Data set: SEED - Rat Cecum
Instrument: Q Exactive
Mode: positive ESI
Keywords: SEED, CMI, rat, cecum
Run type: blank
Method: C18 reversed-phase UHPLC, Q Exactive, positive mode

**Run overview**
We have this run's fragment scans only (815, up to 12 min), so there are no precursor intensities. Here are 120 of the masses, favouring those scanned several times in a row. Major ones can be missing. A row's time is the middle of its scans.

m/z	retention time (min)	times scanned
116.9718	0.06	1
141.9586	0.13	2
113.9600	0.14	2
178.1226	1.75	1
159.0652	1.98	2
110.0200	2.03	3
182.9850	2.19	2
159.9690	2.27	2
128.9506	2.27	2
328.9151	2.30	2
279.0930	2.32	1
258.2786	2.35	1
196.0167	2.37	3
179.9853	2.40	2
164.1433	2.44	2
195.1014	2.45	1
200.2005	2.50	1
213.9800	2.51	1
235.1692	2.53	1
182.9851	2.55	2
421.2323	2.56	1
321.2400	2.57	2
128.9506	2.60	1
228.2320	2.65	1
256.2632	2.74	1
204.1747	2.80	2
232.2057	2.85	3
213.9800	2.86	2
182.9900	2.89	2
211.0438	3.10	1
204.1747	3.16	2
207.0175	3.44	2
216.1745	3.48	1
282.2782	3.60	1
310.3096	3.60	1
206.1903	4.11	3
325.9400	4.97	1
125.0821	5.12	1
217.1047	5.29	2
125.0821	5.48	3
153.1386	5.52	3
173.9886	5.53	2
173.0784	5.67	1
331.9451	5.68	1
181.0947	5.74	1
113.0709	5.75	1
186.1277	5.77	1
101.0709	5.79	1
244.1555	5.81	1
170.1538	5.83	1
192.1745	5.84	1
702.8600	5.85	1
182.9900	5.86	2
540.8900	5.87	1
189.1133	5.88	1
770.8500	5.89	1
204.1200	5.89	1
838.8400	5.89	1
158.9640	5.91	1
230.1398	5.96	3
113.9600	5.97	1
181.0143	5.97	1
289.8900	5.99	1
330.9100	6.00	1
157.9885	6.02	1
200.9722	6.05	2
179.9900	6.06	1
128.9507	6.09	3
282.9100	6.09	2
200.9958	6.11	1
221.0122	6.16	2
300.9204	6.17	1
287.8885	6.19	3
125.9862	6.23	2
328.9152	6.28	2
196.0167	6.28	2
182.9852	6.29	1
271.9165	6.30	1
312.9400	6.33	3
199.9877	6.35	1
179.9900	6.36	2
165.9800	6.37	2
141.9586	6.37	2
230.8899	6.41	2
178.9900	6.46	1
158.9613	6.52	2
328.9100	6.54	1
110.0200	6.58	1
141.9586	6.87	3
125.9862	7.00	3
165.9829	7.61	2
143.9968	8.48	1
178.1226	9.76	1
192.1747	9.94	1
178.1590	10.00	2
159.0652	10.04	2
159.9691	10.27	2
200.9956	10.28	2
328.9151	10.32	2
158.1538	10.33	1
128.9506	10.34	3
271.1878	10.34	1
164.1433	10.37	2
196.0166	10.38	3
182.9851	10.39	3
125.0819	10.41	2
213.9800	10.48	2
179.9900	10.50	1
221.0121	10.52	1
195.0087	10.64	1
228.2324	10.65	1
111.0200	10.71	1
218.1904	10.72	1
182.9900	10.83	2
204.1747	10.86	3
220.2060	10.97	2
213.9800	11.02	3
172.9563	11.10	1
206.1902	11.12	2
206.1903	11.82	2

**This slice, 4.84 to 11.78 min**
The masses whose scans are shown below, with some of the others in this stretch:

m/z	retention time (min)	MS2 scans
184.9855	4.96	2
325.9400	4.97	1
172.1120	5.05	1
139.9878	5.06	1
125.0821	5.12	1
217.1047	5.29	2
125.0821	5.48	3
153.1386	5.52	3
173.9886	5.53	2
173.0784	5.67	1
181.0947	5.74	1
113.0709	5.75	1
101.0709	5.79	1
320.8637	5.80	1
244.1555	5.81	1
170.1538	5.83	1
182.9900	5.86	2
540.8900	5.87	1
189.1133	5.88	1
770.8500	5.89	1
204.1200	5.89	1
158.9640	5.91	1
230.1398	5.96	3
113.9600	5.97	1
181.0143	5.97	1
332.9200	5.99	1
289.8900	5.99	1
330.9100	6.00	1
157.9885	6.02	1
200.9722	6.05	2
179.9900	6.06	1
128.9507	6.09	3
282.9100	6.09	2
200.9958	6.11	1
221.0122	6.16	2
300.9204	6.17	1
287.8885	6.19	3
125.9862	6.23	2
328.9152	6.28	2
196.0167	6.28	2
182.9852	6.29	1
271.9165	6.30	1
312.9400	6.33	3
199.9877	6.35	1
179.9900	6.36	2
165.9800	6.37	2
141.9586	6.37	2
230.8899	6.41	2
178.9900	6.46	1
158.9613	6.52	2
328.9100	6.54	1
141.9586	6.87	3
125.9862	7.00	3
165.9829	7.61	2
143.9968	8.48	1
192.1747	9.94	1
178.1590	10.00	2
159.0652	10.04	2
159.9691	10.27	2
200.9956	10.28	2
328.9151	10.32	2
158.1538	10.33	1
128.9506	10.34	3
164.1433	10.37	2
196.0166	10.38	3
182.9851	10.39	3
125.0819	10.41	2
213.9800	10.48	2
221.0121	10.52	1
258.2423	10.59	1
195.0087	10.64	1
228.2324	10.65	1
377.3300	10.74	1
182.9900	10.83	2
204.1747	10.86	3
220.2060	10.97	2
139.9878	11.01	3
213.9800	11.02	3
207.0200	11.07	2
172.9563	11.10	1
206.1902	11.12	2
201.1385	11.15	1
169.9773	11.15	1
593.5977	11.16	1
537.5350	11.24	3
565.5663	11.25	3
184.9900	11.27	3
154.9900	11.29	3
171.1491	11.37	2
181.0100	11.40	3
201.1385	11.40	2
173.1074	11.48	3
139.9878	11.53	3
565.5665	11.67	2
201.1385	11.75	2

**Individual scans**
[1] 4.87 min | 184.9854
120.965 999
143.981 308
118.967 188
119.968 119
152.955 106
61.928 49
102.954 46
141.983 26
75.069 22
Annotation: Reads as inorganic or metal-containing ion.

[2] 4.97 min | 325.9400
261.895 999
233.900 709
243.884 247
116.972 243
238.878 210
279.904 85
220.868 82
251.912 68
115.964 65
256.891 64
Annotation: Reads as inorganic or metal-containing ion.

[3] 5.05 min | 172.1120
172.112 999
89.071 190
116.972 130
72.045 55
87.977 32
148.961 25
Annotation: No annotation.

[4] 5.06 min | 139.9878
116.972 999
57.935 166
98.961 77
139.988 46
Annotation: Reads as inorganic or metal-containing ion.

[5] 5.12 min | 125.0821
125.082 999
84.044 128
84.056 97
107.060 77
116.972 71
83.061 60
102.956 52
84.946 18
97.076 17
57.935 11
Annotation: Ion formula probably C5H9N4+.

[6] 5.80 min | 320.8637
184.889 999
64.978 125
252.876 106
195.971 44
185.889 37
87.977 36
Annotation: Reads as inorganic or metal-containing ion.

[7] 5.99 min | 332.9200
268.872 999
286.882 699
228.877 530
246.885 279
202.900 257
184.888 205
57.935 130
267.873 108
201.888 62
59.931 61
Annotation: Reads as inorganic or metal-containing ion.

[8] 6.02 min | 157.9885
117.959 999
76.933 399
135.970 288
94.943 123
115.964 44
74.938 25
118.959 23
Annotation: Reads as inorganic or metal-containing ion.

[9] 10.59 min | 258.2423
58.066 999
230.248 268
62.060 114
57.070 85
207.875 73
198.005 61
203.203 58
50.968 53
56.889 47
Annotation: Candidate ion formulas, none certain: C15H32NO2+, score 0.74. Top candidate: [M+H]+ of C15H31NO2. If C15H32NO2+: fragment formulas: 230.248 C14H32NO+, 62.060 C2H8NO+, 58.066 C3H8N+, 57.070 C4H9+. Precursor loses CO to 230.248.

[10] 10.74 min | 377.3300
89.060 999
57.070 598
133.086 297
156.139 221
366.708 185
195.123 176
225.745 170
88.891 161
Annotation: Unassigned.

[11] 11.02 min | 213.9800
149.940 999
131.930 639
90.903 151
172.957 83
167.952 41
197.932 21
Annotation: Reads as inorganic or metal-containing ion.

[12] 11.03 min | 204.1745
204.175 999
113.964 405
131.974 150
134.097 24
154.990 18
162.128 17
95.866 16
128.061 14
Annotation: Ion formula probably C14H22N+. This spectrum alone may not be enough to confirm it.

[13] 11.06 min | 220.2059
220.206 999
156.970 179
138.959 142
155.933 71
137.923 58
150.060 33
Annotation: Reads as inorganic or metal-containing ion.

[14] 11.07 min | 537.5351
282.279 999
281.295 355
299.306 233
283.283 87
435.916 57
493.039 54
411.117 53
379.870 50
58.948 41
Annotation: [M+H]+ of C34H68N2O2; a weak lead is N-[2-(hexadecanoylamino)ethyl]hexadecanamide, CCCCCCCCCCCCCCCC(=O)NCCNC(=O)CCCCCCCCCCCCCCC or something close to it. Class: Fatty Acyls.
Ranked candidates for C34H68N2O2 [M+H]+: N-[2-(hexadecanoylamino)ethyl]hexadecanamide, CCCCCCCCCCCCCCCC(=O)NCCNC(=O)CCCCCCCCCCCCCCC, p=39%; other, p=61%
Fragment ions: 299.306 C18H39N2O+; 282.279 C18H36NO+; 281.295 C18H37N2+

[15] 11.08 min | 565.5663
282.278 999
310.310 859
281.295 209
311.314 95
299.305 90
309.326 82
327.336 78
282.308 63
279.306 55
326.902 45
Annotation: [M+H]+ of C36H72N2O2; a weak lead is N-[2-(hexadecanoylamino)ethyl]octadecanamide, CCCCCCCCCCCCCCCCCC(=O)NCCNC(=O)CCCCCCCCCCCCCCC or something close to it. Class: Fatty Acyls.
Ranked candidates for C36H72N2O2 [M+H]+: N-[2-(hexadecanoylamino)ethyl]octadecanamide, CCCCCCCCCCCCCCCCCC(=O)NCCNC(=O)CCCCCCCCCCCCCCC, p=43%; other, p=57%
Fragment ions: 327.336 C20H43N2O+; 310.310 C20H40NO+; 309.326 C20H41N2+; 299.305 C18H39N2O+; 282.278 C18H36NO+; 281.295 C18H37N2+

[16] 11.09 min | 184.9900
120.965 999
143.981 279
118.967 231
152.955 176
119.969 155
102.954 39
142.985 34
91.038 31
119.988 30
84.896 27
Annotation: Reads as inorganic or metal-containing ion.

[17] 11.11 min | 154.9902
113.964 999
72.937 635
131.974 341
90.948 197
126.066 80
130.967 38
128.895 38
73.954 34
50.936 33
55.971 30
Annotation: Reads as inorganic or metal-containing ion.

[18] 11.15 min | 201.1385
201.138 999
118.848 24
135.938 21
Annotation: Composition C13H17N2+; not identified further. This scan alone may not settle the call.

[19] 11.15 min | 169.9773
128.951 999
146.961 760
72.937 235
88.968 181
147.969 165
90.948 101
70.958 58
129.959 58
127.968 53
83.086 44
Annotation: Reads as inorganic or metal-containing ion.

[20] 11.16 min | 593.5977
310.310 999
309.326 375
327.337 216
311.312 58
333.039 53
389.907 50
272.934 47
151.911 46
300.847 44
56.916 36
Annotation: [M+H]+ of C38H76N2O2; a weak lead is CCCCCCCCCCCCCCCCCC(=O)NCCNC(=O)CCCCCCCCCCCCCCCCC or something close to it. Class: Fatty Acyls.
Ranked candidates for C38H76N2O2 [M+H]+: CCCCCCCCCCCCCCCCCC(=O)NCCNC(=O)CCCCCCCCCCCCCCCCC, p=44%; other, p=56%
Fragment ions: 327.337 C20H43N2O+; 310.310 C20H40NO+; 309.326 C20H41N2+

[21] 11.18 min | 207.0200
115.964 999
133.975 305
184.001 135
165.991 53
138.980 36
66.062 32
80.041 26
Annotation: Reads as inorganic or metal-containing ion. This scan alone may not settle the call.

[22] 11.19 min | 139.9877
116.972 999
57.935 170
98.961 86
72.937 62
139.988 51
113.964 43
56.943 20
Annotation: Reads as inorganic or metal-containing ion.

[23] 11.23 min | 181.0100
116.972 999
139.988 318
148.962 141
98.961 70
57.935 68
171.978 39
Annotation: Reads as inorganic or metal-containing ion.

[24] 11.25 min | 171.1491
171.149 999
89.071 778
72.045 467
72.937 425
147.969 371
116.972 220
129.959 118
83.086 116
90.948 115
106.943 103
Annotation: Ion formula probably C9H19N2O+. This spectrum alone may not be enough to confirm it.

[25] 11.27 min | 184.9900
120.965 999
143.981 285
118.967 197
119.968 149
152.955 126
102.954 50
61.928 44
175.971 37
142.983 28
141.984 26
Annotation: Reads as inorganic or metal-containing ion.

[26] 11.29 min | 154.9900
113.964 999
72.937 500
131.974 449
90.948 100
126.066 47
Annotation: Reads as inorganic or metal-containing ion.

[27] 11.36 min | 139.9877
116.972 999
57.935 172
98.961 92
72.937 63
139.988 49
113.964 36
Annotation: Reads as inorganic or metal-containing ion.

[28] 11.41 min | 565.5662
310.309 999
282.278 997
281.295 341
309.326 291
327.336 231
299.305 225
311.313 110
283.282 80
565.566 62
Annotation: [M+H]+ of C36H72N2O2; a weak lead is N-[2-(hexadecanoylamino)ethyl]octadecanamide, CCCCCCCCCCCCCCCCCC(=O)NCCNC(=O)CCCCCCCCCCCCCCC or something close to it. Class: Fatty Acyls.
Ranked candidates for C36H72N2O2 [M+H]+: N-[2-(hexadecanoylamino)ethyl]octadecanamide, CCCCCCCCCCCCCCCCCC(=O)NCCNC(=O)CCCCCCCCCCCCCCC, p=43%; other, p=57%
Fragment ions: 565.566 C36H73N2O2+ (precursor); 327.336 C20H43N2O+; 310.309 C20H40NO+; 309.326 C20H41N2+; 299.305 C18H39N2O+; 282.278 C18H36NO+; 281.295 C18H37N2+

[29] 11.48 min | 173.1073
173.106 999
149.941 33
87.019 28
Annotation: Reads as inorganic or metal-containing ion. This scan alone may not settle the call.

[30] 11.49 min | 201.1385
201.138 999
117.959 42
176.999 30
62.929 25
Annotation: Ion formula probably C13H17N2+. This scan alone may not settle the call.

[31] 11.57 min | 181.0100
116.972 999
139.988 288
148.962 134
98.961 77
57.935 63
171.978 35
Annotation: Reads as inorganic or metal-containing ion.

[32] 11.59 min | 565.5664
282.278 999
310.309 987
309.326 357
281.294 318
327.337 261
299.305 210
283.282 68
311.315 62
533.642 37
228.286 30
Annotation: [M+H]+ of C36H72N2O2; a weak lead is N-[2-(hexadecanoylamino)ethyl]octadecanamide, CCCCCCCCCCCCCCCCCC(=O)NCCNC(=O)CCCCCCCCCCCCCCC or something close to it.
Ranked candidates for C36H72N2O2 [M+H]+: N-[2-(hexadecanoylamino)ethyl]octadecanamide, CCCCCCCCCCCCCCCCCC(=O)NCCNC(=O)CCCCCCCCCCCCCCC, p=43%; other, p=57%
Fragment ions: 327.337 C20H43N2O+; 310.309 C20H40NO+; 309.326 C20H41N2+; 299.305 C18H39N2O+; 282.278 C18H36NO+; 281.294 C18H37N2+

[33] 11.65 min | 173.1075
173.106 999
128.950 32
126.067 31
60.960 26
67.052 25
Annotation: Ion formula probably C11H13N2+. Possibly formed in the source.

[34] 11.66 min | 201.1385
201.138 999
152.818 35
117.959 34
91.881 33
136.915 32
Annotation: Ion formula probably C13H17N2+. This scan alone may not settle the call.

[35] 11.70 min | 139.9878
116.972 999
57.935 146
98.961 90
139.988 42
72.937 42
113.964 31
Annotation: Reads as inorganic or metal-containing ion.

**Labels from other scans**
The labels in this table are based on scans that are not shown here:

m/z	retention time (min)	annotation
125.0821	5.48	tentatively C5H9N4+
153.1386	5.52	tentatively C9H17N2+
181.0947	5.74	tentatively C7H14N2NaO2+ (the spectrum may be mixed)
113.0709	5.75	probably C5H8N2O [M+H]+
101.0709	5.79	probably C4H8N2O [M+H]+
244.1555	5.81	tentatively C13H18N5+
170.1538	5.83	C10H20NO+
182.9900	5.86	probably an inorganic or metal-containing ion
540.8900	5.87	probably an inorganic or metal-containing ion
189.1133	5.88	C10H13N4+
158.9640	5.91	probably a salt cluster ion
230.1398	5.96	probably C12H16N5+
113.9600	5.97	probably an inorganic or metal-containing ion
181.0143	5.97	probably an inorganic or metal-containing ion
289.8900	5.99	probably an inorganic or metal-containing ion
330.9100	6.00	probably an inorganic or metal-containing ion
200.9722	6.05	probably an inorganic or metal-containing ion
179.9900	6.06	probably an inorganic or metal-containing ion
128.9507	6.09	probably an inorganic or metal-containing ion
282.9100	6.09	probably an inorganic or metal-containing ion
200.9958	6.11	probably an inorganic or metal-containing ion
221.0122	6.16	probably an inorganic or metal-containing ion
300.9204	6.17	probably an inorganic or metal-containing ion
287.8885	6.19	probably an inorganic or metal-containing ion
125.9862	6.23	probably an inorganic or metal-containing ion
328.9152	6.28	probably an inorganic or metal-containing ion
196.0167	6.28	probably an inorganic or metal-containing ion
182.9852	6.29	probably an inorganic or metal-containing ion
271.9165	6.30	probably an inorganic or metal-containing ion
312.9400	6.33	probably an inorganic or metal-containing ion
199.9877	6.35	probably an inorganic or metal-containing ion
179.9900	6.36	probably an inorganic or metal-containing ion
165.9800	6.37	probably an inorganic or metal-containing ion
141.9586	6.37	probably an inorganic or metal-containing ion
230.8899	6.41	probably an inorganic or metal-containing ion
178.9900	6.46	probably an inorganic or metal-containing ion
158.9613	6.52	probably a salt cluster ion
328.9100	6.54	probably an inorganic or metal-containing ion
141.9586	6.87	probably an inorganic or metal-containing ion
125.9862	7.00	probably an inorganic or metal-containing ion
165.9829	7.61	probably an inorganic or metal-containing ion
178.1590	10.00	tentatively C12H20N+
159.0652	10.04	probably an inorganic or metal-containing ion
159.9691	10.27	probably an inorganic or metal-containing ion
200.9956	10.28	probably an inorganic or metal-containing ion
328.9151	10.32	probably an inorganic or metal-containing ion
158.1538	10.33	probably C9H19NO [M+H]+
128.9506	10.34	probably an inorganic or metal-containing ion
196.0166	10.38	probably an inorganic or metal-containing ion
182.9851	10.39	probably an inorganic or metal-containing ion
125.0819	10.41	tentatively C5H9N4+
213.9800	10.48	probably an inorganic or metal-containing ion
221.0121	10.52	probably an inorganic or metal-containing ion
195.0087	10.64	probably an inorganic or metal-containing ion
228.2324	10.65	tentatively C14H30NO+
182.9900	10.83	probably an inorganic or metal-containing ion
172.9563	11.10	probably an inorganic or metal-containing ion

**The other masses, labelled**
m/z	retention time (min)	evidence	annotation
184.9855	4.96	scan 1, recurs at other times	probably an inorganic or metal-containing ion (perhaps background, or a peak's tail)
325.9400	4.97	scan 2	probably an inorganic or metal-containing ion
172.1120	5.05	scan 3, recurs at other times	unknown (perhaps background, or a peak's tail)
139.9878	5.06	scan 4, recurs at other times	probably an inorganic or metal-containing ion (perhaps background, or a peak's tail)
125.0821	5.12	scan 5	tentatively C5H9N4+
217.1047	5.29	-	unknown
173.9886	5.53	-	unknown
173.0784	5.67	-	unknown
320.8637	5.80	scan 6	probably an inorganic or metal-containing ion
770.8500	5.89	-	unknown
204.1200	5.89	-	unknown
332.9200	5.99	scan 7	probably an inorganic or metal-containing ion
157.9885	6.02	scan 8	probably an inorganic or metal-containing ion
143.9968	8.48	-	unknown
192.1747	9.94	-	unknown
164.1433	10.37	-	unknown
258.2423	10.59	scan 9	unknown
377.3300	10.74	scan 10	unknown
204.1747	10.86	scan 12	tentatively C14H22N+
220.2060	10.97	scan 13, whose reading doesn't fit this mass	unknown
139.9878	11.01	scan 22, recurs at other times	probably an inorganic or metal-containing ion (perhaps background, or a peak's tail)
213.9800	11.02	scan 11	probably an inorganic or metal-containing ion
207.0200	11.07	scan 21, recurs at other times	probably an inorganic or metal-containing ion (perhaps background, or a peak's tail)
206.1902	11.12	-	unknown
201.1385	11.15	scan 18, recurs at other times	probably C13H17N2+ (perhaps background, or a peak's tail)
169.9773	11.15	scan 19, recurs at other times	probably an inorganic or metal-containing ion (perhaps background, or a peak's tail)
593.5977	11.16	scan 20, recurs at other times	tentatively CCCCCCCCCCCCCCCCCC(=O)NCCNC(=O)CCCCCCCCCCCCCCCCC or an isomer, C38H76N2O2 [M+H]+, usually a lab contaminant (perhaps background, or a peak's tail)
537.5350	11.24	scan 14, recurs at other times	tentatively N-[2-(hexadecanoylamino)ethyl]hexadecanamide or an isomer, C34H68N2O2 [M+H]+, usually a lab contaminant (perhaps background, or a peak's tail)
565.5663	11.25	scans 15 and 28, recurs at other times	tentatively N-[2-(hexadecanoylamino)ethyl]octadecanamide or an isomer, C36H72N2O2 [M+H]+, usually a lab contaminant (perhaps background, or a peak's tail)
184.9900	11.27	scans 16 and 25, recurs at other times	probably an inorganic or metal-containing ion (perhaps background, or a peak's tail)
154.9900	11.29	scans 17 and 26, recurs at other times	probably an inorganic or metal-containing ion (perhaps background, or a peak's tail)
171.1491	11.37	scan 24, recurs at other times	tentatively C9H19N2O+ (perhaps background, or a peak's tail)
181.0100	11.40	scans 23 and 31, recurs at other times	probably an inorganic or metal-containing ion (perhaps background, or a peak's tail)
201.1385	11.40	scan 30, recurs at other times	tentatively C13H17N2+ (perhaps background, or a peak's tail)
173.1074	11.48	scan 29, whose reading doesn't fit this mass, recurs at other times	unknown (perhaps background, or a peak's tail)
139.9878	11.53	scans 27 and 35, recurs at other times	probably an inorganic or metal-containing ion (perhaps background, or a peak's tail)
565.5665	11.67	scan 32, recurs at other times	tentatively N-[2-(hexadecanoylamino)ethyl]octadecanamide or an isomer, C36H72N2O2 [M+H]+, usually a lab contaminant (perhaps background, or a peak's tail)
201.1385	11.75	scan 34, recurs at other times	tentatively C13H17N2+ (perhaps background, or a peak's tail)